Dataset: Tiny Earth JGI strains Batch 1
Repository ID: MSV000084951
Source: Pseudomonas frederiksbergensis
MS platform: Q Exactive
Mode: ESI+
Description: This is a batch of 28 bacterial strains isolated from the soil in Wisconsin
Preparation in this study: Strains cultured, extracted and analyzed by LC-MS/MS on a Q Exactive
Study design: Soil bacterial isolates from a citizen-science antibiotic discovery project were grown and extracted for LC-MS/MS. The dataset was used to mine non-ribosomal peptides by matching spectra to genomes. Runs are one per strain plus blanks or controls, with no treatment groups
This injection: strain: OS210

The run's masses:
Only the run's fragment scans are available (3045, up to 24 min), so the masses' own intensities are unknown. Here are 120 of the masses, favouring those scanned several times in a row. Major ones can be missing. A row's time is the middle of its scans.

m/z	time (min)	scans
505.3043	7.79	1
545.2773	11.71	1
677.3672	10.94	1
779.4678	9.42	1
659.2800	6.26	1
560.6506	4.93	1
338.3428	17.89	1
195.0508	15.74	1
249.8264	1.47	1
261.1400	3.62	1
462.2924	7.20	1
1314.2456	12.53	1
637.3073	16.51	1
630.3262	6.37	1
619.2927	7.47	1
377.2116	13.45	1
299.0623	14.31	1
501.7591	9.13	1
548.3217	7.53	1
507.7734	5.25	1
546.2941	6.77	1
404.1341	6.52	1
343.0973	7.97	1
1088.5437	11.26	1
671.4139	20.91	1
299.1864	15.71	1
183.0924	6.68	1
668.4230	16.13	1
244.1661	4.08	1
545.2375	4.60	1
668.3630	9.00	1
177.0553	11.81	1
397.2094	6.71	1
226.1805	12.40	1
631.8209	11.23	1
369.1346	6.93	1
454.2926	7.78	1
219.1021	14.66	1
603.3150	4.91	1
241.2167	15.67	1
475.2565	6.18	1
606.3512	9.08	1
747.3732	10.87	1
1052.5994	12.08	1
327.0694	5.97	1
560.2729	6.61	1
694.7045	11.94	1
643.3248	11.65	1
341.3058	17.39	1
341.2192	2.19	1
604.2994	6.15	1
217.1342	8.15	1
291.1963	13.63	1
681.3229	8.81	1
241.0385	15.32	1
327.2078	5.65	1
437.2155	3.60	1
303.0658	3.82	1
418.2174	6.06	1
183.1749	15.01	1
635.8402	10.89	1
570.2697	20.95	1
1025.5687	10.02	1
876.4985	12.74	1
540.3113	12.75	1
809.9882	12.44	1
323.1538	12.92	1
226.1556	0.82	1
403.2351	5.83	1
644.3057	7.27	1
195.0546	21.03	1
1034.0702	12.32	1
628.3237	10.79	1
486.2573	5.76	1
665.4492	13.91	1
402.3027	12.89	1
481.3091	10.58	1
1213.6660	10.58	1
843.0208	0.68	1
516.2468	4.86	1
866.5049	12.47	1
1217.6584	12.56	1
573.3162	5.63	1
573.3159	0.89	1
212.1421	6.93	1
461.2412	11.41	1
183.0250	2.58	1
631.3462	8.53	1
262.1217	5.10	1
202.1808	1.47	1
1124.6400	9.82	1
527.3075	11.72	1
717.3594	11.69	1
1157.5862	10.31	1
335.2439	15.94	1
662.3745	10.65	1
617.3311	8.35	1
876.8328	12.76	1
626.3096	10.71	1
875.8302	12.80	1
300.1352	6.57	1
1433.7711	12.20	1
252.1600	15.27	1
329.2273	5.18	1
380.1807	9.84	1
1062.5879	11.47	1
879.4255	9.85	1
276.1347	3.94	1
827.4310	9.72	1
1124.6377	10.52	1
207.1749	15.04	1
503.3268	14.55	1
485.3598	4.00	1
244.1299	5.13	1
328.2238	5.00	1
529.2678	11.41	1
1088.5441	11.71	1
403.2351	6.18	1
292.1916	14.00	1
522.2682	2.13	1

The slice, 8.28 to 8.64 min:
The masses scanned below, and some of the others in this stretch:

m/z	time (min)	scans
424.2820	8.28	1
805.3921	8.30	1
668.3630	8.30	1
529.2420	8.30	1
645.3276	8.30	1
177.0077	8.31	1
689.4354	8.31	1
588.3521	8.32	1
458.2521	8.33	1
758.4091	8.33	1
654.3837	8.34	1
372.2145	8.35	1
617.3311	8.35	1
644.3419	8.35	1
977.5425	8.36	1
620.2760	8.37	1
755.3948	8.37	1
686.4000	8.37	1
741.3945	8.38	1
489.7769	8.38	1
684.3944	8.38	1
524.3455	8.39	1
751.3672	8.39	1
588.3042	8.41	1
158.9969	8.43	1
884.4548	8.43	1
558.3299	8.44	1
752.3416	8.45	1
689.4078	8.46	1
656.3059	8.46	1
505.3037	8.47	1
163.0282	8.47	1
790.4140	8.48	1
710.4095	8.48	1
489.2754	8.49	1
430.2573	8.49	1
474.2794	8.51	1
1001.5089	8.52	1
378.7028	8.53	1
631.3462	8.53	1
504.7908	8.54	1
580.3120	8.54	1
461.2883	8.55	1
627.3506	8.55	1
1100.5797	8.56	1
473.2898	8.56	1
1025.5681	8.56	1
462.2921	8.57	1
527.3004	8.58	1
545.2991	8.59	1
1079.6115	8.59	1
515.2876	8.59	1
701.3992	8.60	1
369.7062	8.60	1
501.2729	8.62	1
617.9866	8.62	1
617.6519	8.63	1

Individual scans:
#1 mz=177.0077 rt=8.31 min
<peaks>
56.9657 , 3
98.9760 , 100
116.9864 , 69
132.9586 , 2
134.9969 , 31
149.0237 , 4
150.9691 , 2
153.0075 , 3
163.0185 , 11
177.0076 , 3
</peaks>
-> Likely calcium adduct ion: CaC4H9O5+.

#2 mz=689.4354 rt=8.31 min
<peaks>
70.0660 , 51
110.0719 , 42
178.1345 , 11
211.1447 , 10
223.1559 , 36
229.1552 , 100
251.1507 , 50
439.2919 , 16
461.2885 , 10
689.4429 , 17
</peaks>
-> Tentatively CC(C)CC(NC(=O)C1CCCN1C(=O)C(CC(C)C)NC(=O)C1CCCN1C(=O)C(CC(C)C)NC(=O)C(N)Cc1cnc[nH]1)C(=O)O or a related isomer (C34H56N8O7, [M+H]+).
Ranked candidates for C34H56N8O7 [M+H]+: CC(C)CC(NC(=O)C1CCCN1C(=O)C(CC(C)C)NC(=O)C1CCCN1C(=O)C(CC(C)C)NC(=O)C(N)Cc1cnc[nH]1)C(=O)O (31%) | CC(C)CC(N)C(=O)NC(Cc1cnc[nH]1)C(=O)NC(CC(C)C)C(=O)N1CCCC1C(=O)NC(CC(C)C)C(=O)N1CCCC1C(=O)O (4%) | none of these (65%)
Peaks: 70.0660 C4H8N+ | 110.0719 C5H8N3+ | 178.1345 C10H16N3+ | 211.1447 C11H19N2O2+ | 223.1559 C11H19N4O+ | 229.1552 C11H21N2O3+ | 461.2885 C23H37N6O4+ | 689.4429 precursor

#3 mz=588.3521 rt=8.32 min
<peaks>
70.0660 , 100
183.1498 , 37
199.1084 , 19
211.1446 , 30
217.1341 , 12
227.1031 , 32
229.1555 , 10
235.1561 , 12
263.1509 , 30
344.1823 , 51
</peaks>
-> Likely formula C29H45N7O6 ([M+H]+, ion C29H46N7O6+).
Peaks: 70.0660 C4H8N+ | 183.1498 C10H19N2O+ | 199.1084 C9H15N2O3+ | 211.1446 C11H19N2O2+ | 217.1341 C13H17N2O+ | 227.1031 C10H15N2O4+ | 229.1555 C11H21N2O3+ | 235.1561 C12H19N4O+ | 344.1823 C15H26N3O6+

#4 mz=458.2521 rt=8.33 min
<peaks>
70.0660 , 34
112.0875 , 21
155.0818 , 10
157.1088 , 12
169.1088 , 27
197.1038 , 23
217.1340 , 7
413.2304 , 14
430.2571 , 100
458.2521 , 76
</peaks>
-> Ion formula probably C22H32N7O4+. Class: Carboxylic acids and derivatives.
Ranked candidates for C22H31N7O4 [M+H]+: N=C(N)NCCCC1NC(=O)CNC(=O)C2CCCN2C(=O)C(Cc2ccccc2)NC1=O (in silico) (8%) | N=C(N)NCCCC1NC(=O)C(Cc2ccccc2)NC(=O)C2CCCN2C(=O)CNC1=O (in silico) (4%) | none of these (88%)
Peaks: 70.0660 C4H8N+ | 112.0875 C5H10N3+ | 155.0818 C7H11N2O2+ | 157.1088 C6H13N4O+ | 169.1088 C7H13N4O+ | 197.1038 C8H13N4O2+ | 217.1340 C13H17N2O+ | 413.2304 C21H29N6O3+ (loss of CH3NO) | 430.2571 C21H32N7O3+ (loss of CO) | 458.2521 precursor

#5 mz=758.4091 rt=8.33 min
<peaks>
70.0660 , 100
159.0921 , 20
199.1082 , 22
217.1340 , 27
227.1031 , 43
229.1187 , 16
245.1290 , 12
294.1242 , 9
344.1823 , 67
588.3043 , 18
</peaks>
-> Likely formula C37H55N7O10 ([M+H]+, ion C37H56N7O10+). Class: Carboxylic acids and derivatives. This scan alone may not settle the call.
Ranked candidates for C37H55N7O10 [M+H]+: CC(NC(=O)C(N)C(C)C)C(=O)N1CCCC1C(=O)NC(Cc1ccccc1)C(=O)N1CCCC1C(=O)NC(CCC(=O)O)C(=O)NC(C(=O)O)C(C)C (in silico) (15%) | none of these (85%)
Peaks: 70.0660 C4H8N+ | 159.0921 C10H11N2+ | 199.1082 C9H15N2O3+ | 217.1340 C13H17N2O+ | 227.1031 C10H15N2O4+ | 229.1187 C10H17N2O4+ | 245.1290 C14H17N2O2+ | 294.1242 C17H16N3O2+ | 344.1823 C15H26N3O6+ | 588.3043 C29H42N5O8+

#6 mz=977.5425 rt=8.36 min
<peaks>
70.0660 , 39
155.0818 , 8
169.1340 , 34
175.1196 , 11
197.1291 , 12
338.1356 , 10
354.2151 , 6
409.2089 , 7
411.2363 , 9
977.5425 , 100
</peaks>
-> Ion formula probably C44H73N12O13+.
Peaks: 70.0660 C4H8N+ | 155.0818 C7H11N2O2+ | 169.1340 C9H17N2O+ | 175.1196 C6H15N4O2+ | 197.1291 C10H17N2O2+ | 338.1356 C15H20N3O6+ | 354.2151 C16H28N5O4+ | 977.5425 precursor

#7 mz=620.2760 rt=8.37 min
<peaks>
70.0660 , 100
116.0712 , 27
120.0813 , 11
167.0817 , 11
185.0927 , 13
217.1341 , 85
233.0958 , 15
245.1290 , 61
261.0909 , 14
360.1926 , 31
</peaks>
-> Likely formula C29H41N5O8S ([M+H]+, ion C29H42N5O8S+). Class: Polypeptides.
Ranked candidates for C29H41N5O8S [M+H]+: CSCCC(NC(=O)C(N)CCC(=O)O)C(=O)N1CCCC1C(=O)NC(Cc1ccccc1)C(=O)N1CCCC1C(=O)O (in silico) (23%) | none of these (77%)
Peaks: 70.0660 C4H8N+ | 116.0712 C5H10NO2+ | 120.0813 C8H10N+ | 167.0817 C8H11N2O2+ | 185.0927 C8H13N2O3+ | 217.1341 C13H17N2O+ | 233.0958 C9H17N2O3S+ | 245.1290 C14H17N2O2+ | 261.0909 C10H17N2O4S+

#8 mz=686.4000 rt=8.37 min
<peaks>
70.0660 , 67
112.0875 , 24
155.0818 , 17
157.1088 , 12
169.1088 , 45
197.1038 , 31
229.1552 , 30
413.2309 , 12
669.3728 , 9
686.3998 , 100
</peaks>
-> Tentatively CCC(C)C(NC(=O)C1CCCN1C(=O)C(Cc1ccccc1)NC(=O)C1CCCN1C(=O)CNC(=O)C(N)CCCNC(=N)N)C(=O)O or a related isomer (C33H51N9O7, [M+H]+). Class: Polypeptides.
Peaks: 70.0660 C4H8N+ | 112.0875 C5H10N3+ | 155.0818 C7H11N2O2+ | 157.1088 C6H13N4O+ | 169.1088 C7H13N4O+ | 197.1038 C8H13N4O2+ | 229.1552 C11H21N2O3+ | 669.3728 C33H49N8O7+ (loss of NH3) | 686.3998 precursor

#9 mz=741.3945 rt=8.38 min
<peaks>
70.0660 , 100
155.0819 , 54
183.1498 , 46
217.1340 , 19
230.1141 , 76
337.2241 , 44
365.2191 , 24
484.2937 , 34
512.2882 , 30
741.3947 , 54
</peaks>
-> Likely formula C36H52N8O9 ([M+H]+, ion C36H53N8O9+).
Ranked candidates for C36H52N8O9 [M+H]+: CCC(C)C(NC(=O)C1CCCN1C(=O)CNC(=O)C1CCCN1C(=O)C(N)Cc1ccccc1)C(=O)N1CCCC1C(=O)NC(CC(N)=O)C(=O)O (39%) | none of these (61%)
Peaks: 70.0660 C4H8N+ | 155.0819 C7H11N2O2+ | 183.1498 C10H19N2O+ | 217.1340 C13H17N2O+ | 230.1141 C9H16N3O4+ | 741.3947 precursor

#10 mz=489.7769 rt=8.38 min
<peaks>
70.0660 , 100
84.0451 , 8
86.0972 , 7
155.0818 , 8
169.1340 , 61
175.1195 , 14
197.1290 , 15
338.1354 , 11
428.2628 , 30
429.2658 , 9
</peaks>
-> By mass alone: 169.1340 C9H17N2O+, 155.0818 C7H11N2O2+, 86.0972 C5H12N+, 84.0451 C4H6NO+.

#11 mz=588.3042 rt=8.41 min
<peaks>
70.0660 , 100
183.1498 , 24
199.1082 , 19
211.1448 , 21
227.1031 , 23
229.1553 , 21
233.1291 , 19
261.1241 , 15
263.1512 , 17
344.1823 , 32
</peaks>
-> Likely formula C29H41N5O8 ([M+H]+, ion C29H42N5O8+).
Peaks: 70.0660 C4H8N+ | 183.1498 C10H19N2O+ | 199.1082 C9H15N2O3+ | 211.1448 C11H19N2O2+ | 227.1031 C10H15N2O4+ | 229.1553 C11H21N2O3+ | 233.1291 C13H17N2O2+ | 261.1241 C14H17N2O3+ | 263.1512 C13H19N4O2+ | 344.1823 C15H26N3O6+

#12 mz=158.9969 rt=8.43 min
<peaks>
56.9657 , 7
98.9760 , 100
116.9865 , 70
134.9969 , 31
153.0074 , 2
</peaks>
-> Likely inorganic or metal-containing ion.

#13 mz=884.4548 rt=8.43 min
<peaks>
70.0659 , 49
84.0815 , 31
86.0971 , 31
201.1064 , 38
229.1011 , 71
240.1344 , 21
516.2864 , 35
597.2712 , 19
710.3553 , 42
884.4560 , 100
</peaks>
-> By mass alone: 86.0971 C5H12N+, 84.0815 C5H10N+.

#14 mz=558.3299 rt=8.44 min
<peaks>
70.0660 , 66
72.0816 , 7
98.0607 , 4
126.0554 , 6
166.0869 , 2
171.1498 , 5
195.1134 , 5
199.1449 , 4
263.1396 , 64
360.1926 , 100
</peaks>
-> Tentatively CC(C)C(N)C(=O)NC(C(=O)N1CCCC1C(=O)N1CCCC1C(=O)NC(Cc1ccccc1)C(=O)O)C(C)C or a related isomer (C29H43N5O6, [M+H]+). Class: Polypeptides.
Peaks: 70.0660 C4H8N+ | 72.0816 C4H10N+ | 98.0607 C5H8NO+ | 126.0554 C6H8NO2+ | 171.1498 C9H19N2O+ | 195.1134 C10H15N2O2+ | 263.1396 C14H19N2O3+ | 360.1926 C19H26N3O4+

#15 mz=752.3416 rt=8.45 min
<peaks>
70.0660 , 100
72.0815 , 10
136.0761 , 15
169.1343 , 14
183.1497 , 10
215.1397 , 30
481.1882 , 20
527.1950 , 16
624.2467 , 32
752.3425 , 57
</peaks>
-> Likely formula C35H51N7O8S ([M+Na]+, ion C35H51N7NaO8S+). This ion alone may not settle the call.
Peaks: 70.0660 C4H8N+ | 72.0815 C4H10N+ | 136.0761 C8H10NO+ | 169.1343 C9H17N2O+ | 183.1497 C10H19N2O+ | 215.1397 C10H19N2O3+ | 624.2467 C29H39N5NaO7S+ | 752.3425 precursor

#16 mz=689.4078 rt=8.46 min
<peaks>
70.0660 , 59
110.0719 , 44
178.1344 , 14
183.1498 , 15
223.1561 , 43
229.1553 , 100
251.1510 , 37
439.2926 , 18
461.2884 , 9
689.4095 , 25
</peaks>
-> By mass alone: 110.0719 C5H8N3+.

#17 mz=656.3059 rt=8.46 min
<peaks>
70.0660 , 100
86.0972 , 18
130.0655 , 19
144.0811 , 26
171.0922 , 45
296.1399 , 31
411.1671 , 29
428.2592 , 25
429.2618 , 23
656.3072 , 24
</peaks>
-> Likely formula C31H41N7O9 ([M+H]+, ion C31H42N7O9+).
Ranked candidates for C31H41N7O9 [M+H]+: CC(C)C(NC(=O)C(CCC(N)=O)NC(=O)C(CC(=O)O)NC(=O)C1Cc2c([nH]c3ccccc23)CN1C(=O)C1CCCN1)C(=O)O (in silico) (11%) | none of these (89%)
Peaks: 70.0660 C4H8N+ | 86.0972 C5H12N+ | 130.0655 C9H8N+ | 144.0811 C10H10N+ | 171.0922 C11H11N2+ | 296.1399 C17H18N3O2+ | 656.3072 precursor

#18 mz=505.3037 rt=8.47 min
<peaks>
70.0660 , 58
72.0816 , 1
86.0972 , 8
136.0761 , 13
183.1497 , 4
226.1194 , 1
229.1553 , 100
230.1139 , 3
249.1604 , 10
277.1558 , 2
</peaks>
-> Tentatively CCC(C)C(NC(=O)C1CCCN1C(=O)C(NC(=O)C(N)Cc1ccc(O)cc1)C(C)CC)C(=O)O or a related isomer (C26H40N4O6, [M+H]+).
Peaks: 70.0660 C4H8N+ | 86.0972 C5H12N+ | 136.0761 C8H10NO+ | 229.1553 C11H21N2O3+ | 249.1604 C14H21N2O2+

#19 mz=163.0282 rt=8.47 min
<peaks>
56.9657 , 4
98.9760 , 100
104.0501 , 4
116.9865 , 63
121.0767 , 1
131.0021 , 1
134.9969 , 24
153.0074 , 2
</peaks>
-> Likely inorganic or metal-containing ion.

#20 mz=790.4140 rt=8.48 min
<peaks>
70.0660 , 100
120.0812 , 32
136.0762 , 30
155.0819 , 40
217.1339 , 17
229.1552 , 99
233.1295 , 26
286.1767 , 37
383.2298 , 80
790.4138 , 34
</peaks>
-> [M+H]+ of C41H55N7O9; probably CCC(C)C(NC(=O)C1CCCN1C(=O)CNC(=O)C1CCCN1C(=O)C(Cc1ccccc1)NC(=O)C1CCCN1C(=O)C(N)Cc1ccc(O)cc1)C(=O)O or a near isomer.
Peaks: 70.0660 C4H8N+ | 120.0812 C8H10N+ | 136.0762 C8H10NO+ | 155.0819 C7H11N2O2+ | 217.1339 C13H17N2O+ | 229.1552 C11H21N2O3+ | 233.1295 C13H17N2O2+ | 286.1767 C13H24N3O4+ | 790.4138 precursor

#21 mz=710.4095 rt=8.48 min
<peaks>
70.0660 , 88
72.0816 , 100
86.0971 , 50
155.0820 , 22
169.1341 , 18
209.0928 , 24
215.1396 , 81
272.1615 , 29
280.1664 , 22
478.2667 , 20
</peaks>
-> [M+H]+ of C33H55N7O10; probably CC(C)CC(NC(=O)C(NC(=O)C1CCCN1C(=O)C(N)CCC(=O)O)C(C)C)C(=O)NCC(=O)N1CCCC1C(=O)NC(C(=O)O)C(C)C or a near isomer.
Peaks: 70.0660 C4H8N+ | 72.0816 C4H10N+ | 86.0971 C5H12N+ | 155.0820 C7H11N2O2+ | 169.1341 C9H17N2O+ | 209.0928 C10H13N2O3+ | 215.1396 C10H19N2O3+ | 272.1615 C12H22N3O4+ | 280.1664 C14H22N3O3+

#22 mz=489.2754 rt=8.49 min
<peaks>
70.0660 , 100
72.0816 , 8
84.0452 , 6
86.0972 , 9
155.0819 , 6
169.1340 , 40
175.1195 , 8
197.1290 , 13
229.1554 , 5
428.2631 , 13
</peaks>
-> By mass alone: 169.1340 C9H17N2O+, 155.0819 C7H11N2O2+, 86.0972 C5H12N+.

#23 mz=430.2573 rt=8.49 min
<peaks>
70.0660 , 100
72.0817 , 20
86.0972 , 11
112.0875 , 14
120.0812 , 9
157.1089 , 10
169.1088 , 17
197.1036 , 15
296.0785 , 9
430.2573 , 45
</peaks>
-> By mass alone: 169.1088 C7H13N4O+, 157.1089 C6H13N4O+, 120.0812 C8H10N+, 112.0875 C5H10N3+, 86.0972 C5H12N+.

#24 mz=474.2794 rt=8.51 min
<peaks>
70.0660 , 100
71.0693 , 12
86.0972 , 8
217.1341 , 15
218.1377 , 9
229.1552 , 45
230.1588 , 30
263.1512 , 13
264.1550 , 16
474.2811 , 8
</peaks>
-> Ion formula probably C25H37N4O5+. The selected precursor is its M+1 isotope peak.

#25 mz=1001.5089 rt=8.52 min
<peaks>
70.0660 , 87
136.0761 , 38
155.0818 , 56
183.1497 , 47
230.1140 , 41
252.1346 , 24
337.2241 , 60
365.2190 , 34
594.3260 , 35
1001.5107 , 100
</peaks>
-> Tentatively CCC(C)C(NC(=O)C1CCCN1C(=O)CNC(=O)C1CCCN1C(=O)C(Cc1ccccc1)NC(=O)C1CCCN1C(=O)C(N)Cc1ccc(O)cc1)C(=O)N1CCCC1C(=O)NC(CC(N)=O)C(=O)O or a related isomer (C50H68N10O12, [M+H]+).
Ranked candidates for C50H68N10O12 [M+H]+: CCC(C)C(NC(=O)C1CCCN1C(=O)CNC(=O)C1CCCN1C(=O)C(Cc1ccccc1)NC(=O)C1CCCN1C(=O)C(N)Cc1ccc(O)cc1)C(=O)N1CCCC1C(=O)NC(CC(N)=O)C(=O)O (41%) | none of these (59%)
Peaks: 70.0660 C4H8N+ | 136.0761 C8H10NO+ | 155.0818 C7H11N2O2+ | 183.1497 C10H19N2O+ | 230.1140 C9H16N3O4+ | 252.1346 C12H18N3O3+ | 1001.5107 precursor

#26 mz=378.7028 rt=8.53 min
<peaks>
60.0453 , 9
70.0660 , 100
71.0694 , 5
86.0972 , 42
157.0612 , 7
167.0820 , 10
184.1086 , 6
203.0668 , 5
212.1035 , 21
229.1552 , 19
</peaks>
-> By mass alone: 167.0820 C8H11N2O2+, 157.0612 C6H9N2O3+, 86.0972 C5H12N+.

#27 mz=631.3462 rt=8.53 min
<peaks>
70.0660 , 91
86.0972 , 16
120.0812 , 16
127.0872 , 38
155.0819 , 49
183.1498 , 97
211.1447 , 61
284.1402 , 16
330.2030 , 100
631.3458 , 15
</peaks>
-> Likely formula C31H46N6O8 ([M+H]+, ion C31H47N6O8+). Class: Polypeptides.
Peaks: 70.0660 C4H8N+ | 86.0972 C5H12N+ | 120.0812 C8H10N+ | 127.0872 C6H11N2O+ | 155.0819 C7H11N2O2+ | 183.1498 C10H19N2O+ | 211.1447 C11H19N2O2+ | 284.1402 C16H18N3O2+ | 330.2030 C15H28N3O5+ | 631.3458 precursor

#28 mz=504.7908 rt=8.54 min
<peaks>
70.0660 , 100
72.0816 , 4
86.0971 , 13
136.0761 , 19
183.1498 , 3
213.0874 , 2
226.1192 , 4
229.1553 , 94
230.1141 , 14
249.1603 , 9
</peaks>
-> By mass alone: 136.0761 C8H10NO+, 86.0971 C5H12N+.

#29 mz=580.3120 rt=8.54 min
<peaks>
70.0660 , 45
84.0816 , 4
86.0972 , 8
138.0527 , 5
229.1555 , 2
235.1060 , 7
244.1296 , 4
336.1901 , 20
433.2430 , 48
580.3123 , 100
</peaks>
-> Tentatively CC(C)C(N)C(=O)NC(C(=O)N1CCCC1C(=O)N1CCCC1C(=O)NC(Cc1ccccc1)C(=O)O)C(C)C or a related isomer (C29H43N5O6, [M+Na]+).
Ranked candidates for C29H43N5O6 [M+Na]+: CC(C)C(N)C(=O)NC(C(=O)N1CCCC1C(=O)N1CCCC1C(=O)NC(Cc1ccccc1)C(=O)O)C(C)C (33%) | none of these (67%)
Peaks: 70.0660 C4H8N+ | 84.0816 C5H10N+ | 86.0972 C5H12N+ | 138.0527 C5H9NNaO2+ | 229.1555 C11H21N2O3+ | 235.1060 C10H16N2NaO3+ | 244.1296 C10H18N3O4+ | 336.1901 C15H27N3NaO4+ | 433.2430 C20H34N4NaO5+ | 580.3123 precursor

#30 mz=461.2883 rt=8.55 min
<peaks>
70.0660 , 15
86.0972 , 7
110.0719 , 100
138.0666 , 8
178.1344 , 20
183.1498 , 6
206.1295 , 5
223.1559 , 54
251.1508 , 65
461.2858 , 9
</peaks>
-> By mass alone: 138.0666 C6H8N3O+, 110.0719 C5H8N3+, 86.0972 C5H12N+. Formula candidates: C23H37N6O4+ 0.17.

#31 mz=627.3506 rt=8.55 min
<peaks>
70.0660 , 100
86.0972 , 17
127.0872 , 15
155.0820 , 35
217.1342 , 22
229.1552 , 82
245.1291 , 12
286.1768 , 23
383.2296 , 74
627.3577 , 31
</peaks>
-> [M+H]+ of C32H46N6O7; probably Isoleucine, L-prolyl-phenylalanyl-prolylglycyl-prolyl-, CCC(C)C(NC(=O)C1CCCN1C(=O)CNC(=O)C1CCCN1C(=O)C(Cc1ccccc1)NC(=O)C1CCCN1)C(=O)O or a near isomer. Class: Polypeptides.
Peaks: 70.0660 C4H8N+ | 86.0972 C5H12N+ | 127.0872 C6H11N2O+ | 155.0820 C7H11N2O2+ | 217.1342 C13H17N2O+ | 229.1552 C11H21N2O3+ | 245.1291 C14H17N2O2+ | 286.1768 C13H24N3O4+ | 383.2296 C18H31N4O5+ | 627.3577 precursor

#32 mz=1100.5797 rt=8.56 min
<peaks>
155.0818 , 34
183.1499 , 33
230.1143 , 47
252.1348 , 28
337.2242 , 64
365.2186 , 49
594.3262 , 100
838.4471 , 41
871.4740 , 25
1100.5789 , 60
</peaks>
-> Composition C55H78N11O13+; not identified further. Class: Carboxylic acids and derivatives.
Peaks: 155.0818 C7H11N2O2+ | 183.1499 C10H19N2O+ | 230.1143 C9H16N3O4+ | 252.1348 C12H18N3O3+ | 1100.5789 precursor

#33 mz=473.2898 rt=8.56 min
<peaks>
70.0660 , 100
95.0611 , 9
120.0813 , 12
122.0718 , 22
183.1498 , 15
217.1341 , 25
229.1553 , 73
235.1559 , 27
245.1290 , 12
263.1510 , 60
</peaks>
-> By mass alone: 122.0718 C6H8N3+, 120.0813 C8H10N+, 95.0611 C5H7N2+.

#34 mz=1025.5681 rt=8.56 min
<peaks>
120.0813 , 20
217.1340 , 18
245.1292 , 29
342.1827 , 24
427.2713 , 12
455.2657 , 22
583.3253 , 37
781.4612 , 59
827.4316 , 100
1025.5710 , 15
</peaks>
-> Ion formula probably C50H77N10O13+.
Peaks: 120.0813 C8H10N+ | 217.1340 C13H17N2O+ | 245.1292 C14H17N2O2+ | 342.1827 C19H24N3O3+ | 827.4316 C40H59N8O11+ | 1025.5710 precursor

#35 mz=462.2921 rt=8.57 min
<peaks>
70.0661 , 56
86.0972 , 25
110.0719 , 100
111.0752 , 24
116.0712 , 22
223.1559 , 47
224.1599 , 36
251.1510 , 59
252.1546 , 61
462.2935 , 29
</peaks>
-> By mass alone: 116.0712 C5H10NO2+, 110.0719 C5H8N3+, 86.0972 C5H12N+.

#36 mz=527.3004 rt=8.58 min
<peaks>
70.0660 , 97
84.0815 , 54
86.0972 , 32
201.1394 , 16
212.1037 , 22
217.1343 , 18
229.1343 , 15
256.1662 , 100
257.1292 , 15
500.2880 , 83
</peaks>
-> By mass alone: 86.0972 C5H12N+, 84.0815 C5H10N+.

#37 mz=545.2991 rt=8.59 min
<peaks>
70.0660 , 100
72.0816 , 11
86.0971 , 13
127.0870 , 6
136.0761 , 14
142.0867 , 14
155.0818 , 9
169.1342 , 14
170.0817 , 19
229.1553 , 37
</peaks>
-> Composition C28H41N4O7+; not identified further.
Peaks: 70.0660 C4H8N+ | 72.0816 C4H10N+ | 86.0971 C5H12N+ | 127.0870 C6H11N2O+ | 136.0761 C8H10NO+ | 142.0867 C7H12NO2+ | 155.0818 C7H11N2O2+ | 169.1342 C9H17N2O+ | 170.0817 C8H12NO3+ | 229.1553 C11H21N2O3+

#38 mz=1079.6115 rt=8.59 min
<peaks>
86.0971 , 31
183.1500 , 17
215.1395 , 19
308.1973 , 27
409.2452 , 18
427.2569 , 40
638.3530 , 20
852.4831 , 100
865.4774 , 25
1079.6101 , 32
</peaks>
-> Tentatively CCC(C)C(NC(=O)C(N)CC(N)=O)C(=O)N1CCCC1C(=O)N1CCCC1C(=O)NC(CC(C)C)C(=O)NC(C(=O)NC(CCC(N)=O)C(=O)NC(C(=O)N1CCCC1C(=O)NC(C(=O)O)C(C)C)C(C)O)C(C)O or a related isomer (C49H82N12O15, [M+H]+). Class: Polypeptides.
Peaks: 86.0971 C5H12N+ | 183.1500 C10H19N2O+ | 215.1395 C10H19N2O3+ | 308.1973 C16H26N3O3+ | 865.4774 C34H65N12O14+ | 1079.6101 precursor

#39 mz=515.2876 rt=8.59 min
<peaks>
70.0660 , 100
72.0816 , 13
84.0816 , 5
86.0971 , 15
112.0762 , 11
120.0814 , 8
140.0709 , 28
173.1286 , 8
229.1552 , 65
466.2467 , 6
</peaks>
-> Likely formula C27H38N4O6 ([M+H]+, ion C27H39N4O6+).
Peaks: 70.0660 C4H8N+ | 72.0816 C4H10N+ | 84.0816 C5H10N+ | 86.0971 C5H12N+ | 112.0762 C6H10NO+ | 120.0814 C8H10N+ | 140.0709 C7H10NO2+ | 173.1286 C8H17N2O2+ | 229.1552 C11H21N2O3+

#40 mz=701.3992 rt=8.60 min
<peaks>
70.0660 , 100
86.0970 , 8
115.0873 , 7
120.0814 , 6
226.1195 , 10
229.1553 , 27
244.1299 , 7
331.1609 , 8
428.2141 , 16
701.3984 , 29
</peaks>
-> By mass alone: 120.0814 C8H10N+, 115.0873 C5H11N2O+, 86.0970 C5H12N+.

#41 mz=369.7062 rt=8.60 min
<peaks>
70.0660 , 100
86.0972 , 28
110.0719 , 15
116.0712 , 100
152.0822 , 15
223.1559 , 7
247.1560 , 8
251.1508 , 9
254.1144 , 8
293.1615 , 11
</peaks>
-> By mass alone: 152.0822 C7H10N3O+, 116.0712 C5H10NO2+, 110.0719 C5H8N3+, 86.0972 C5H12N+.

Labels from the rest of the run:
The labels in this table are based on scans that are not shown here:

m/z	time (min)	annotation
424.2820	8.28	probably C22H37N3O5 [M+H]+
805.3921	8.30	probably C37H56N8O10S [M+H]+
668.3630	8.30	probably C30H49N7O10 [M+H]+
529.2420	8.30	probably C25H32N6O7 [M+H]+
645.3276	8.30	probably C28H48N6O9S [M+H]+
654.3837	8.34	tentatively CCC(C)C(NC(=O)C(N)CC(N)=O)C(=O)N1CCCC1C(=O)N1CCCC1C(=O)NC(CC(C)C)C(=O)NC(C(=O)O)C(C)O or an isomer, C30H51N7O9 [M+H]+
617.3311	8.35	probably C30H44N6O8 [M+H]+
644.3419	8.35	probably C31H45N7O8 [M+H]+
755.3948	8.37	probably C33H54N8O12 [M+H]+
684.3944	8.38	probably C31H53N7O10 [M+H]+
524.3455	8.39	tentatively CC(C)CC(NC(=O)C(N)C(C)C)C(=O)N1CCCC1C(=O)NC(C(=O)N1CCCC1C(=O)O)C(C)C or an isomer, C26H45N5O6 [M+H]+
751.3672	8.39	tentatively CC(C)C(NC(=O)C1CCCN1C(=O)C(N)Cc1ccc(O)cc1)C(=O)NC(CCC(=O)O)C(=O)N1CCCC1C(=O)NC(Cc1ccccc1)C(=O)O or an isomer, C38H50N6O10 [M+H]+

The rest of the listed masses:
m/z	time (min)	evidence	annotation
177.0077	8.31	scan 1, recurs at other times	probably a calcium adduct ion (perhaps background, or a peak's tail)
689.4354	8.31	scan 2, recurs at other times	tentatively CC(C)CC(NC(=O)C1CCCN1C(=O)C(CC(C)C)NC(=O)C1CCCN1C(=O)C(CC(C)C)NC(=O)C(N)Cc1cnc[nH]1)C(=O)O or an isomer, C34H56N8O7 [M+H]+ (perhaps background, or a peak's tail)
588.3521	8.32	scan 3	probably C29H45N7O6 [M+H]+
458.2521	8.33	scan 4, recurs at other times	tentatively C22H32N7O4+ (perhaps background, or a peak's tail)
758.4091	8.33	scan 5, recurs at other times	probably C37H55N7O10 [M+H]+ (perhaps background, or a peak's tail)
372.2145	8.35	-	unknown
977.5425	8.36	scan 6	tentatively C44H73N12O13+
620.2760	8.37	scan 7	probably C29H41N5O8S [M+H]+
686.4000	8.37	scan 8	tentatively CCC(C)C(NC(=O)C1CCCN1C(=O)C(Cc1ccccc1)NC(=O)C1CCCN1C(=O)CNC(=O)C(N)CCCNC(=N)N)C(=O)O or an isomer, C33H51N9O7 [M+H]+
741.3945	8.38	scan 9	probably C36H52N8O9 [M+H]+
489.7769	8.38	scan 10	unknown
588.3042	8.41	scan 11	probably C29H41N5O8 [M+H]+
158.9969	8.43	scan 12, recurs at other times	probably an inorganic or metal-containing ion (perhaps background, or a peak's tail)
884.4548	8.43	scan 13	unknown
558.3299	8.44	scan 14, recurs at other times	tentatively CC(C)C(N)C(=O)NC(C(=O)N1CCCC1C(=O)N1CCCC1C(=O)NC(Cc1ccccc1)C(=O)O)C(C)C or an isomer, C29H43N5O6 [M+H]+ (perhaps background, or a peak's tail)
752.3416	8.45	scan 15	probably C35H51N7O8S [M+Na]+
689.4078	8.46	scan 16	unknown
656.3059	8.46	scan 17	probably C31H41N7O9 [M+H]+
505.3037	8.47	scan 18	tentatively CCC(C)C(NC(=O)C1CCCN1C(=O)C(NC(=O)C(N)Cc1ccc(O)cc1)C(C)CC)C(=O)O or an isomer, C26H40N4O6 [M+H]+
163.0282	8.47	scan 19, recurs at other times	probably an inorganic or metal-containing ion (perhaps background, or a peak's tail)
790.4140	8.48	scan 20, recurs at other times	likely CCC(C)C(NC(=O)C1CCCN1C(=O)CNC(=O)C1CCCN1C(=O)C(Cc1ccccc1)NC(=O)C1CCCN1C(=O)C(N)Cc1ccc(O)cc1)C(=O)O or an isomer, C41H55N7O9 [M+H]+ (perhaps background, or a peak's tail)
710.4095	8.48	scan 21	likely CC(C)CC(NC(=O)C(NC(=O)C1CCCN1C(=O)C(N)CCC(=O)O)C(C)C)C(=O)NCC(=O)N1CCCC1C(=O)NC(C(=O)O)C(C)C or an isomer, C33H55N7O10 [M+H]+
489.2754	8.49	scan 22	unknown
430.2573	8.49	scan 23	unknown
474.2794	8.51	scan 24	perhaps an isotope peak of C25H37N4O5+
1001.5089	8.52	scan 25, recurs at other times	tentatively CCC(C)C(NC(=O)C1CCCN1C(=O)CNC(=O)C1CCCN1C(=O)C(Cc1ccccc1)NC(=O)C1CCCN1C(=O)C(N)Cc1ccc(O)cc1)C(=O)N1CCCC1C(=O)NC(CC(N)=O)C(=O)O or an isomer, C50H68N10O12 [M+H]+ (perhaps background, or a peak's tail)
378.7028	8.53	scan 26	unknown
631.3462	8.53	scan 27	probably C31H46N6O8 [M+H]+
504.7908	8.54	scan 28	unknown
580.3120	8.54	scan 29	tentatively CC(C)C(N)C(=O)NC(C(=O)N1CCCC1C(=O)N1CCCC1C(=O)NC(Cc1ccccc1)C(=O)O)C(C)C or an isomer, C29H43N5O6 [M+Na]+
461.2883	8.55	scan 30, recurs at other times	unknown (perhaps background, or a peak's tail)
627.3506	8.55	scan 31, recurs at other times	likely Isoleucine, L-prolyl-phenylalanyl-prolylglycyl-prolyl- or an isomer, C32H46N6O7 [M+H]+ (perhaps background, or a peak's tail)
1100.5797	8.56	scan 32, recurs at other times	C55H78N11O13+ (perhaps background, or a peak's tail)
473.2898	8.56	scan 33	unknown
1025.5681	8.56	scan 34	tentatively C50H77N10O13+
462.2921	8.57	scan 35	unknown
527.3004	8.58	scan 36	unknown
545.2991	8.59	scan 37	C28H41N4O7+
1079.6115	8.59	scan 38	tentatively CCC(C)C(NC(=O)C(N)CC(N)=O)C(=O)N1CCCC1C(=O)N1CCCC1C(=O)NC(CC(C)C)C(=O)NC(C(=O)NC(CCC(N)=O)C(=O)NC(C(=O)N1CCCC1C(=O)NC(C(=O)O)C(C)C)C(C)O)C(C)O or an isomer, C49H82N12O15 [M+H]+
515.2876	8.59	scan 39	probably C27H38N4O6 [M+H]+
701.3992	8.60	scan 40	unknown
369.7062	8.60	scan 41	unknown
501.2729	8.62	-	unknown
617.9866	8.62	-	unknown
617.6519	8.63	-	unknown